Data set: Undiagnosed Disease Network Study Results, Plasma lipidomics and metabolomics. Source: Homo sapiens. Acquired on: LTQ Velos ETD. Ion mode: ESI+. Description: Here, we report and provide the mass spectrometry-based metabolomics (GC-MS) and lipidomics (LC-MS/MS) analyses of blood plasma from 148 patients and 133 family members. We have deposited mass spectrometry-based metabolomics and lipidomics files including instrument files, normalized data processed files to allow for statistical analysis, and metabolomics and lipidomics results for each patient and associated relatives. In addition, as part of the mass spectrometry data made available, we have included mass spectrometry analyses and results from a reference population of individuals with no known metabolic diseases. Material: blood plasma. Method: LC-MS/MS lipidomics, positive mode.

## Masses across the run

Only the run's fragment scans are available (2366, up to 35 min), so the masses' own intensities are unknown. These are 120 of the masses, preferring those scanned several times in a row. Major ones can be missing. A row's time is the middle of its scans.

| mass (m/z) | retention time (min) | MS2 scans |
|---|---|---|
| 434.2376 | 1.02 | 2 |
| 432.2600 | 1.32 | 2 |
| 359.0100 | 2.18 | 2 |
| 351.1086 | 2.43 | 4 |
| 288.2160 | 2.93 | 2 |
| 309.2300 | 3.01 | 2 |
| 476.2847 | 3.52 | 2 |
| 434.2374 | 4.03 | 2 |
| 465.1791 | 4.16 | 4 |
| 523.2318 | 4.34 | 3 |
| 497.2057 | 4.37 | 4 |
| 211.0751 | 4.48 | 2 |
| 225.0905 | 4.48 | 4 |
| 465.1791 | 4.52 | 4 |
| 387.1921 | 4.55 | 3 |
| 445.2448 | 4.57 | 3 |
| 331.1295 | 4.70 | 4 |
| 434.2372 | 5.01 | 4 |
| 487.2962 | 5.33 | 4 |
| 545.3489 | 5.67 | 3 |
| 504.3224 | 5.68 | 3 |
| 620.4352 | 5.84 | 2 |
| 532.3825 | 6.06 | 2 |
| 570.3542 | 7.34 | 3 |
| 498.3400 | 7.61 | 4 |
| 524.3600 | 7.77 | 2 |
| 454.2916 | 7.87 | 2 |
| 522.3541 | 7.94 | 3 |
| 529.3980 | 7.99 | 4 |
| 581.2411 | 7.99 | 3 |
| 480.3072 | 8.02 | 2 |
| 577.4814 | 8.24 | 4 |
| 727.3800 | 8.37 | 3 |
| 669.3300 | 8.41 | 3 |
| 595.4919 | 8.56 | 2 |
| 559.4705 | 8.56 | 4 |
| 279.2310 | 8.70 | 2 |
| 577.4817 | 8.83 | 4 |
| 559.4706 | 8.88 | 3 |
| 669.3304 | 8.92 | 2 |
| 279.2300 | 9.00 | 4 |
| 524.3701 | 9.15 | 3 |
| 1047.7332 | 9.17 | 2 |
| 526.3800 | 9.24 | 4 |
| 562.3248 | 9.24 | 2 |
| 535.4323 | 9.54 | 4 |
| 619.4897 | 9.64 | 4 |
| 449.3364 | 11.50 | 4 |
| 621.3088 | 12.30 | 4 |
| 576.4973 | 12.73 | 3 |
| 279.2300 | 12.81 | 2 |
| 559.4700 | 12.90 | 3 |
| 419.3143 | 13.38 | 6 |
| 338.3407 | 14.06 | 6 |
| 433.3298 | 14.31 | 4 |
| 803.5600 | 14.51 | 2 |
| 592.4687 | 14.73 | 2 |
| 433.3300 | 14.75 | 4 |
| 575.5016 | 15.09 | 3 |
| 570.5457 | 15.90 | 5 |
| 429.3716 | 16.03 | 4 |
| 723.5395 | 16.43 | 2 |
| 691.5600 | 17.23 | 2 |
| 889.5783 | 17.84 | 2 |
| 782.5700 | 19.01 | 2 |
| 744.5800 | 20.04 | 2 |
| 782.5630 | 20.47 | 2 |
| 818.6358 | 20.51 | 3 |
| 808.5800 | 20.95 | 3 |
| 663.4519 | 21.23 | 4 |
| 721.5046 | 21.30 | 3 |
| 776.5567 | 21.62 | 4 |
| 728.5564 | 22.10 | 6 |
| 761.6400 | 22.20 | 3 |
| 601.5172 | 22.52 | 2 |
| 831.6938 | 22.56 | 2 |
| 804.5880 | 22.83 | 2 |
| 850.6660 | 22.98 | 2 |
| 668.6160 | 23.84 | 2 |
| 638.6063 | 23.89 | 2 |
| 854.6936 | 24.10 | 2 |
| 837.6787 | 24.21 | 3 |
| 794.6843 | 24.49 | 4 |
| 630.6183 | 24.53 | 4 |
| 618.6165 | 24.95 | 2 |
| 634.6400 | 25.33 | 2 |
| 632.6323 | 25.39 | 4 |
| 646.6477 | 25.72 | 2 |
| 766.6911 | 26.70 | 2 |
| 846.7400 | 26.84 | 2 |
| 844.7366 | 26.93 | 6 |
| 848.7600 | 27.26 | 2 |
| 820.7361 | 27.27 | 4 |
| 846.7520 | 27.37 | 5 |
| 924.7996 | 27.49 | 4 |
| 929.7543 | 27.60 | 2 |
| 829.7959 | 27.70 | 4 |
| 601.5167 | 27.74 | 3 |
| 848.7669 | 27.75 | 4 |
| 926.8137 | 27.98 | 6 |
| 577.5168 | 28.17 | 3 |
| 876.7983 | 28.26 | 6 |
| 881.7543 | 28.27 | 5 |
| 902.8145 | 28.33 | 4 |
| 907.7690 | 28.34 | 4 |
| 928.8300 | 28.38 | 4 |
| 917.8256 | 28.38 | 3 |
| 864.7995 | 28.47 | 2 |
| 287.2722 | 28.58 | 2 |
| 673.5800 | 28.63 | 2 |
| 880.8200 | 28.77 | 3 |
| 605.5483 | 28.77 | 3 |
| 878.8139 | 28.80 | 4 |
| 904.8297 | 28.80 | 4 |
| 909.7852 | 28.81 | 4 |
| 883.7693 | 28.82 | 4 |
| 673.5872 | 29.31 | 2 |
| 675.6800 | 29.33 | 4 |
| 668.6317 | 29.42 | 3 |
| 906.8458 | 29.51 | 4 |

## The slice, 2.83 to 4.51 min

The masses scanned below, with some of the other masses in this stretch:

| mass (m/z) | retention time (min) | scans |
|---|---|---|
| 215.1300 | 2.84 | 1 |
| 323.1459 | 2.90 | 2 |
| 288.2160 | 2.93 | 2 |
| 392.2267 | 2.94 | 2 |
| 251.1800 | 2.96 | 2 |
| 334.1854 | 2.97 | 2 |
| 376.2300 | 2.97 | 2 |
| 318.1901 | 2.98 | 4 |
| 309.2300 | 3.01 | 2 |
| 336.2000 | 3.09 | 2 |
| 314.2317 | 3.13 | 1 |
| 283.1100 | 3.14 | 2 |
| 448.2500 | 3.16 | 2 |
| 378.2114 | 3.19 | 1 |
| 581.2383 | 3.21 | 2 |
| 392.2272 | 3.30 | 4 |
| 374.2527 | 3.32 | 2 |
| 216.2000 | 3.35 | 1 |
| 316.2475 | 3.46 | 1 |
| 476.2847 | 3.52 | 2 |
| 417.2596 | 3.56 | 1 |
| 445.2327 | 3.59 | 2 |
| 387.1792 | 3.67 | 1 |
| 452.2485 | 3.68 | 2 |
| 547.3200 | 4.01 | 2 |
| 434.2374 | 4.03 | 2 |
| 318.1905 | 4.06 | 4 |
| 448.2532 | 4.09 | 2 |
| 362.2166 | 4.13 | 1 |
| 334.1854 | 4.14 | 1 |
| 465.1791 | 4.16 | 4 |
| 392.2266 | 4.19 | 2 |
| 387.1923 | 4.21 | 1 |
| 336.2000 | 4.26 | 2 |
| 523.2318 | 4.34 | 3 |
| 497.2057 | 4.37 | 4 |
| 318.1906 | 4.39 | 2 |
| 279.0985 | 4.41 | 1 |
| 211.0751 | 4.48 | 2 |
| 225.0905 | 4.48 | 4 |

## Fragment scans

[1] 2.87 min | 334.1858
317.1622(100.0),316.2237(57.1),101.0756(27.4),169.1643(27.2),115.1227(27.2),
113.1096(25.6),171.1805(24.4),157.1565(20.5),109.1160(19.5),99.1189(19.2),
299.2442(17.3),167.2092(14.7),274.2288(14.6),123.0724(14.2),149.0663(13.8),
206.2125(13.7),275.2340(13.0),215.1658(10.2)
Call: Best ion formula, uncertain: C15H28NO7+. This scan alone may not settle the call.

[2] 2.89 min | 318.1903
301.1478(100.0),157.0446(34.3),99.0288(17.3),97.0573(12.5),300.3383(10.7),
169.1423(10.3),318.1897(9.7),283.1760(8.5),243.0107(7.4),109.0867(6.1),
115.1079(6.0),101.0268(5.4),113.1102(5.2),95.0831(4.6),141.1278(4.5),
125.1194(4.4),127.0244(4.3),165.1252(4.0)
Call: Composition C15H28NO6+; not identified further. This scan alone may not settle the call. Much of the strong signal is not assigned to this ion.

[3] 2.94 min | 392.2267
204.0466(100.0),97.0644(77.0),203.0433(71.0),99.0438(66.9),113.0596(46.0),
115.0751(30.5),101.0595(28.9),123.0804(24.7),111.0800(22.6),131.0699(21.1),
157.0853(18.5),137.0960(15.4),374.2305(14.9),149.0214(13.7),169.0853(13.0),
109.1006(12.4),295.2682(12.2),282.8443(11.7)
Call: Best ion formula, uncertain: C19H30N5O4+. This scan alone may not settle the call.
Fragment ions:
- 203.0433 C8H5N5O2+•
- 169.0853 C9H13O3+
- 157.0853 C8H13O3+
- 137.0960 C9H13O+
- 131.0699 C6H11O3+
- 123.0804 C8H11O+
- 115.0751 C6H11O2+
- 113.0596 C6H9O2+
- 111.0800 C7H11O+
- 109.1006 C8H13+
- 101.0595 C5H9O2+
- 99.0438 C5H7O2+
- 97.0644 C6H9O+

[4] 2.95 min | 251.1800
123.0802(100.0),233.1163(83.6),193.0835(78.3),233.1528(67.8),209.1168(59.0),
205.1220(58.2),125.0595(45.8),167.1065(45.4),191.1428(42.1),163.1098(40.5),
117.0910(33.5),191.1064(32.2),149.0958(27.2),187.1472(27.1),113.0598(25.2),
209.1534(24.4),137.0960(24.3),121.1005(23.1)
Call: Low-mass fragments fit 121.1005 C9H13+, 117.0910 C6H13O2+.

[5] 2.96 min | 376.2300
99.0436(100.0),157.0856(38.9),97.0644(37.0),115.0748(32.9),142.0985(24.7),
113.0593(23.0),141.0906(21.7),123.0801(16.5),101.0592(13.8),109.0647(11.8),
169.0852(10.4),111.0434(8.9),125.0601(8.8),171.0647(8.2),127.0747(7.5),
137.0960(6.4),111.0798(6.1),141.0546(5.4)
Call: Low-mass fragments fit 157.0856 C8H13O3+, 141.0906 C8H13O2+, 141.0546 C7H9O3+, 137.0960 C9H13O+, 125.0601 C7H9O2+, 123.0801 C8H11O+, 113.0593 C6H9O2+, 109.0647 C7H9O+, 97.0644 C6H9O+.

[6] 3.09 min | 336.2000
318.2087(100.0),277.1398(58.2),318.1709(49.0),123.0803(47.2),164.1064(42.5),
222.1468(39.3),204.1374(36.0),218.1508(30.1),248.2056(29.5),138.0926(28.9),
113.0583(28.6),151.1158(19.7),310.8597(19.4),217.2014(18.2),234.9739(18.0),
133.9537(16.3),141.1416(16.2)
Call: Best ion formula, uncertain: C15H30NO7+. This ion alone may not settle the call.

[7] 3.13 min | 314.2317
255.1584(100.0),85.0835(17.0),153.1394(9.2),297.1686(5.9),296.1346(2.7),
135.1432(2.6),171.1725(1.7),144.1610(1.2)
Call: Composition C17H32NO4+; not identified further.
Fragment ions:
- 255.1584 C14H23O4+

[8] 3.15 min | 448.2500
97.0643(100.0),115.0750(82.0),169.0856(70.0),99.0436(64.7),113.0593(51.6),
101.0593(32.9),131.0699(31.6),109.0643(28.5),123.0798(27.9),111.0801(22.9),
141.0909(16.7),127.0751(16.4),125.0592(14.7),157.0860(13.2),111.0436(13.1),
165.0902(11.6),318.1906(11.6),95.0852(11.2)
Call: Best ion formula, uncertain: C21H38NO9+.
Fragment ions:
- 318.1906 C15H28NO6+
- 169.0856 C9H13O3+
- 165.0902 C10H13O2+
- 157.0860 C8H13O3+
- 141.0909 C8H13O2+
- 131.0699 C6H11O3+
- 127.0751 C7H11O2+
- 125.0592 C7H9O2+
- 123.0798 C8H11O+
- 115.0750 C6H11O2+
- 113.0593 C6H9O2+
- 111.0801 C7H11O+
- 111.0436 C6H7O2+
- 109.0643 C7H9O+
- 101.0593 C5H9O2+
- 99.0436 C5H7O2+
- 97.0643 C6H9O+
- 95.0852 C7H11+

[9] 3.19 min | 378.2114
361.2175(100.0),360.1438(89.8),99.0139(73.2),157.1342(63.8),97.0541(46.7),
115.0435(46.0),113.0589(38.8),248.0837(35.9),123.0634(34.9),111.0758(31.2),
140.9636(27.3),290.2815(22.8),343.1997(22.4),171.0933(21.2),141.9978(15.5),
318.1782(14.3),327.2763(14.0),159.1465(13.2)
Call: Best ion formula, uncertain: C17H32NO8+. This scan alone may not settle the call. Much of the strong signal is not assigned to this ion.

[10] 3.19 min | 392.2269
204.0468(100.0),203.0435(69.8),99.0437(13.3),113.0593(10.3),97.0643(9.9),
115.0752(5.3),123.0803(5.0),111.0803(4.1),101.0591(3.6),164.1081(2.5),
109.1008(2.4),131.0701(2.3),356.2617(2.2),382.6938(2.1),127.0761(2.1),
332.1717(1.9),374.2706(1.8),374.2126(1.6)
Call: Low-mass fragments fit 115.0752 C6H11O2+, 113.0593 C6H9O2+, 99.0437 C5H7O2+.

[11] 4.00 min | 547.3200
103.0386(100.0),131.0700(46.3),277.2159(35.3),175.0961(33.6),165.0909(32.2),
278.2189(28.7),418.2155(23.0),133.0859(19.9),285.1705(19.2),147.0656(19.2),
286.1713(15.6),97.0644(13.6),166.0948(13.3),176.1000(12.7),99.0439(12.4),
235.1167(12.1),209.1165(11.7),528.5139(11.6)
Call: Low-mass fragments fit 133.0859 C6H13O3+, 131.0700 C6H11O3+, 103.0386 C4H7O3+, 99.0439 C5H7O2+, 97.0644 C6H9O+. Possible markers: 133.0859 (polyethylene glycol unit). Candidate ion formulas, none certain: C26H47N2O10+ 0.13.

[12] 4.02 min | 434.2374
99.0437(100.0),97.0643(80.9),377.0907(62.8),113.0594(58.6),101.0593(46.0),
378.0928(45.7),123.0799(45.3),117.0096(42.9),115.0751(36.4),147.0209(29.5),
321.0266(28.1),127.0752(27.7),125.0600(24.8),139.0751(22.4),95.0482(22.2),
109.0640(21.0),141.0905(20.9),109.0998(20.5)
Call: Best ion formula, uncertain: C20H36NO9+. This scan alone may not settle the call.
Fragment ions:
- 141.0905 C8H13O2+
- 139.0751 C8H11O2+
- 127.0752 C7H11O2+
- 125.0600 C7H9O2+
- 123.0799 C8H11O+
- 115.0751 C6H11O2+
- 113.0594 C6H9O2+
- 109.0640 C7H9O+
- 101.0593 C5H9O2+
- 99.0437 C5H7O2+
- 97.0643 C6H9O+
- 95.0482 C6H7O+

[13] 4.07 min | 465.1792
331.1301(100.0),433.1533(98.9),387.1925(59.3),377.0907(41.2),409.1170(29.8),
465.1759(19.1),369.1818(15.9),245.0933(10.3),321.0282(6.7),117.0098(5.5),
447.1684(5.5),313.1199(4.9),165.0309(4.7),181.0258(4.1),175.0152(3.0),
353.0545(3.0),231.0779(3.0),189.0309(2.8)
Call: Mass differences fit CH4O to 433.1533, C4H8 to 409.1170. Candidate ion formulas, none certain: C20H35O8P2+ 0.62. If right, neutral C20H34O8P2, [M+H]+. If C20H35O8P2+: peaks explained: 447.1684 C20H33O7P2+, 433.1533 C19H31O7P2+, 409.1170 C16H27O8P2+, 377.0907 C15H23O7P2+, 369.1818 C19H30O5P+, 321.0282 C11H15O7P2+, 313.1199 C15H22O5P+, 245.0933 C11H18O4P+, 181.0258 C5H10O5P+, 165.0309 C5H10O4P+.

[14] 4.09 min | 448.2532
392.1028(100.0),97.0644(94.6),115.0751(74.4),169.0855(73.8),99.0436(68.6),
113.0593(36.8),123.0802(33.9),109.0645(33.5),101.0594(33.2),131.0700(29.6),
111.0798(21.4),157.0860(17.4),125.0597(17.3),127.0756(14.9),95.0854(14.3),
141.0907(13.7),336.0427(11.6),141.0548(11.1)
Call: Low-mass fragments fit 157.0860 C8H13O3+, 141.0907 C8H13O2+, 141.0548 C7H9O3+, 131.0700 C6H11O3+, 127.0756 C7H11O2+, 125.0597 C7H9O2+, 123.0802 C8H11O+, 115.0751 C6H11O2+, 113.0593 C6H9O2+, 109.0645 C7H9O+, 101.0594 C5H9O2+, 95.0854 C7H11+.

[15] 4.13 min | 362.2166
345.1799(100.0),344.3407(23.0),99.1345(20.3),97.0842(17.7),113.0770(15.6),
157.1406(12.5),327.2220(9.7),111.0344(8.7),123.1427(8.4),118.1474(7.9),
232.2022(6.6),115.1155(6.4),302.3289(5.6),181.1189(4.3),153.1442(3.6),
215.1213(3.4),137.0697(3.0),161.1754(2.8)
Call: Composition C17H32NO7+; not identified further. This scan alone may not settle the call.

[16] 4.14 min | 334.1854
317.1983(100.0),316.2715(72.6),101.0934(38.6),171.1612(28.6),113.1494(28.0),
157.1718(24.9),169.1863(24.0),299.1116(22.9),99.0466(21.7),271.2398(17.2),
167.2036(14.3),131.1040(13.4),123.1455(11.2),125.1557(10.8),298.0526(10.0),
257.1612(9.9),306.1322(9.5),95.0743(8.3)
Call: Composition C15H28NO7+; not identified further. This scan alone may not settle the call. Much of the strong signal is not assigned to this ion.

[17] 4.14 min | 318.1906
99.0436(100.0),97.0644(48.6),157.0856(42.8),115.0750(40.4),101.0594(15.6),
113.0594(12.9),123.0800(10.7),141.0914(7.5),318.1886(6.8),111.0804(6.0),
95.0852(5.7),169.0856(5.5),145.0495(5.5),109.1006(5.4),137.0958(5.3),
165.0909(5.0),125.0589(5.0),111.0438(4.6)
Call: Likely formula C15H24O6 ([M+NH4]+, ion C15H28NO6+).
Candidates for C15H24O6 [M+NH4]+, with the chance of each:
- CC=COC1C(C2COC(C)(C)O2)OC2OC(C)(C)OC21 0.11
- not listed 0.89
Fragment ions:
- 318.1886 C15H28NO6+ (precursor)
- 169.0856 C9H13O3+
- 165.0909 C10H13O2+
- 157.0856 C8H13O3+
- 145.0495 C6H9O4+
- 141.0914 C8H13O2+
- 137.0958 C9H13O+
- 125.0589 C7H9O2+
- 123.0800 C8H11O+
- 115.0750 C6H11O2+
- 113.0594 C6H9O2+
- 111.0804 C7H11O+
- 111.0438 C6H7O2+
- 109.1006 C8H13+
- 101.0594 C5H9O2+
- 99.0436 C5H7O2+
- 97.0644 C6H9O+
- 95.0852 C7H11+

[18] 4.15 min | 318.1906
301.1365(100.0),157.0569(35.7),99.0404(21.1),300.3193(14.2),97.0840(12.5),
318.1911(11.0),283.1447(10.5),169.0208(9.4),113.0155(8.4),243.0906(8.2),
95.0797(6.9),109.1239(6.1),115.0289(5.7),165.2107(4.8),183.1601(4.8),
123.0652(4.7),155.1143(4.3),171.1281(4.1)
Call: Composition C15H28NO6+; not identified further. This scan alone may not settle the call. Much of the strong signal is not assigned to this ion.

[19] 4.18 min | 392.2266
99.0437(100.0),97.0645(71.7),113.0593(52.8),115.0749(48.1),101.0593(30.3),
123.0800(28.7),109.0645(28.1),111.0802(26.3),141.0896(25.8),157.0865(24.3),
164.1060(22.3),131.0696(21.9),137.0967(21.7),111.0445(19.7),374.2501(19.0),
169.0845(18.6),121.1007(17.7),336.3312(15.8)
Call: Best ion formula, uncertain: C18H34NO8+.
Fragment ions:
- 164.1060 C10H14NO+
- 157.0865 C8H13O3+
- 137.0967 C9H13O+
- 131.0696 C6H11O3+
- 123.0800 C8H11O+
- 121.1007 C9H13+
- 115.0749 C6H11O2+
- 113.0593 C6H9O2+
- 111.0802 C7H11O+
- 111.0445 C6H7O2+
- 109.0645 C7H9O+
- 101.0593 C5H9O2+
- 99.0437 C5H7O2+
- 97.0645 C6H9O+

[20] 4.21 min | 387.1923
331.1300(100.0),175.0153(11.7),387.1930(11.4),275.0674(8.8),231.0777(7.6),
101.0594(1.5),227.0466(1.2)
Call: Mass differences fit C4H8 to 331.1300. Candidate ion formulas, none certain: C19H32O6P+ 0.50.

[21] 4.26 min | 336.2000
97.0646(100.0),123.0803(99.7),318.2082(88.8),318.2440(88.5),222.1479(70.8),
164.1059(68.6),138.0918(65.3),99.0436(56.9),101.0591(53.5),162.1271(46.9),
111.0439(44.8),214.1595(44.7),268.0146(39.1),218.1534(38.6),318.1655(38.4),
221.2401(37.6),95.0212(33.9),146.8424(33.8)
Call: Best ion formula, uncertain: C15H30NO7+. The call may need more than this one scan.
Fragment ions:
- 222.1479 C13H20NO2+
- 218.1534 C14H20NO+
- 164.1059 C10H14NO+
- 162.1271 C11H16N+
- 123.0803 C8H11O+
- 111.0439 C6H7O2+
- 101.0591 C5H9O2+
- 99.0436 C5H7O2+
- 97.0646 C6H9O+

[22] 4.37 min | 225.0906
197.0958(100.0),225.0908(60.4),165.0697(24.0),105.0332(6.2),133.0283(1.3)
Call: Tentatively methyl 2-hydroxy-2,2-diphenylacetate, COC(=O)C(O)(c1ccccc1)c1ccccc1 (C15H14O3, [M+H-H2O]+).
Candidates for C15H14O3 [M+H-H2O]+, with the chance of each:
- methyl 2-hydroxy-2,2-diphenylacetate, COC(=O)C(O)(c1ccccc1)c1ccccc1 0.69
- not listed 0.31
Fragment ions:
- 225.0908 C15H13O2+ (precursor)
- 197.0958 C14H13O+
- 165.0697 C13H9+
- 105.0332 C7H5O+

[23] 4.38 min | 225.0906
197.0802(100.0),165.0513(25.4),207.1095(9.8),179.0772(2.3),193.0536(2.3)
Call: Composition C15H13O2+; not identified further. This scan alone may not settle the call. Much of the strong signal is not assigned to this ion.

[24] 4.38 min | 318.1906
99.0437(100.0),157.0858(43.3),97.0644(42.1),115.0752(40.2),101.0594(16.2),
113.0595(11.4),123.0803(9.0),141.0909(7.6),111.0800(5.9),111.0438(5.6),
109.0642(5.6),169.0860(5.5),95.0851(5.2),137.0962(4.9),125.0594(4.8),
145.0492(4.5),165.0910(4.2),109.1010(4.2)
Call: Likely formula C15H24O6 ([M+NH4]+, ion C15H28NO6+).
Candidates for C15H24O6 [M+NH4]+, with the chance of each:
- CC=COC1C(C2COC(C)(C)O2)OC2OC(C)(C)OC21 0.11
- not listed 0.89
Fragment ions:
- 169.0860 C9H13O3+
- 165.0910 C10H13O2+
- 157.0858 C8H13O3+
- 145.0492 C6H9O4+
- 141.0909 C8H13O2+
- 137.0962 C9H13O+
- 125.0594 C7H9O2+
- 123.0803 C8H11O+
- 115.0752 C6H11O2+
- 113.0595 C6H9O2+
- 111.0800 C7H11O+
- 111.0438 C6H7O2+
- 109.1010 C8H13+
- 109.0642 C7H9O+
- 101.0594 C5H9O2+
- 99.0437 C5H7O2+
- 97.0644 C6H9O+
- 95.0851 C7H11+

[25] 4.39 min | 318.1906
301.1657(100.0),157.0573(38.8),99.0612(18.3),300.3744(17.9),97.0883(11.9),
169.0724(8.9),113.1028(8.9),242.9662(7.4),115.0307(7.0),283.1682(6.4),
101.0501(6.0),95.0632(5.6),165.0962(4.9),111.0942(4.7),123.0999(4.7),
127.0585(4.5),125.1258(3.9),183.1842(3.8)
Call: Composition C15H28NO6+; not identified further. This scan alone may not settle the call.

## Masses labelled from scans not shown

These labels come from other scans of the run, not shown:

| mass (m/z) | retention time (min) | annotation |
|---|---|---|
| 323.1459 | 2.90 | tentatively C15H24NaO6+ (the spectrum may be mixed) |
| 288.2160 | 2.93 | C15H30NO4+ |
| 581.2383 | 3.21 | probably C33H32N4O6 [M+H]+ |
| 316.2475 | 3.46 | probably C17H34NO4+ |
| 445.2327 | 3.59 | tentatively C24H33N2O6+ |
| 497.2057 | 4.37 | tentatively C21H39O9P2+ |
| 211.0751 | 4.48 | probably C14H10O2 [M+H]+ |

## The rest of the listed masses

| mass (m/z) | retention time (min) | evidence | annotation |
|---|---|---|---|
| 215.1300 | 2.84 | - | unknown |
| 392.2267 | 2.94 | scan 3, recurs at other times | tentatively C19H30N5O4+ (perhaps background, or a peak's tail) |
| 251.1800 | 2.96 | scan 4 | unknown |
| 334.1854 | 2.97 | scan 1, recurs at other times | tentatively C15H28NO7+ (perhaps background, or a peak's tail) |
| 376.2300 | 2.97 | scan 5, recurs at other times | unknown (perhaps background, or a peak's tail) |
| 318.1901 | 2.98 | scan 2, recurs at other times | probably C15H28NO6+ (the spectrum may be mixed) (perhaps background, or a peak's tail) |
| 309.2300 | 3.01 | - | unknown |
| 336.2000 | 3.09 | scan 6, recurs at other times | tentatively C15H30NO7+ (perhaps background, or a peak's tail) |
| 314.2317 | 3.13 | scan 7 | C17H32NO4+ |
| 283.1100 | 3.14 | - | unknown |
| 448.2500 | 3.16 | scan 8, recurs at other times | tentatively C21H38NO9+ (perhaps background, or a peak's tail) |
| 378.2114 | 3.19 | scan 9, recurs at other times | tentatively C17H32NO8+ (the spectrum may be mixed) (perhaps background, or a peak's tail) |
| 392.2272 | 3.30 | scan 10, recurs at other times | unknown (perhaps background, or a peak's tail) |
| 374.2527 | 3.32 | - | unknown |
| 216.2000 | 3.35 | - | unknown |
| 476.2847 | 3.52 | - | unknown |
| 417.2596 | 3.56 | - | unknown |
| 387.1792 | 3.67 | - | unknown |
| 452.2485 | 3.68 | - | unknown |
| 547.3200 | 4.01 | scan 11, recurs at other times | unknown (perhaps background, or a peak's tail) |
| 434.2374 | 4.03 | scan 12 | tentatively C20H36NO9+ |
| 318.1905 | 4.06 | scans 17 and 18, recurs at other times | probably C15H24O6 [M+NH4]+ (perhaps background, or a peak's tail) |
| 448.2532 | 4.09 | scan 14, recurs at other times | unknown (perhaps background, or a peak's tail) |
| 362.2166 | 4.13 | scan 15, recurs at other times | probably C17H32NO7+ (perhaps background, or a peak's tail) |
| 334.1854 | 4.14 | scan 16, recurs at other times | probably C15H28NO7+ (the spectrum may be mixed) (perhaps background, or a peak's tail) |
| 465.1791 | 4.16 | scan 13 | unknown |
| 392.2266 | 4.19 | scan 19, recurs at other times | tentatively C18H34NO8+ (perhaps background, or a peak's tail) |
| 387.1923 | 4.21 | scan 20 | unknown |
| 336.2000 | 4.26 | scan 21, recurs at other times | tentatively C15H30NO7+ (perhaps background, or a peak's tail) |
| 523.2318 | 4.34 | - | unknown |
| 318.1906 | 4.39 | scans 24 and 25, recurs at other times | probably C15H24O6 [M+NH4]+ (perhaps background, or a peak's tail) |
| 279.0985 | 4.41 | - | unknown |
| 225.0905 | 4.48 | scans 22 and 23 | tentatively methyl 2-hydroxy-2,2-diphenylacetate, C15H14O3 [M+H-H2O]+ |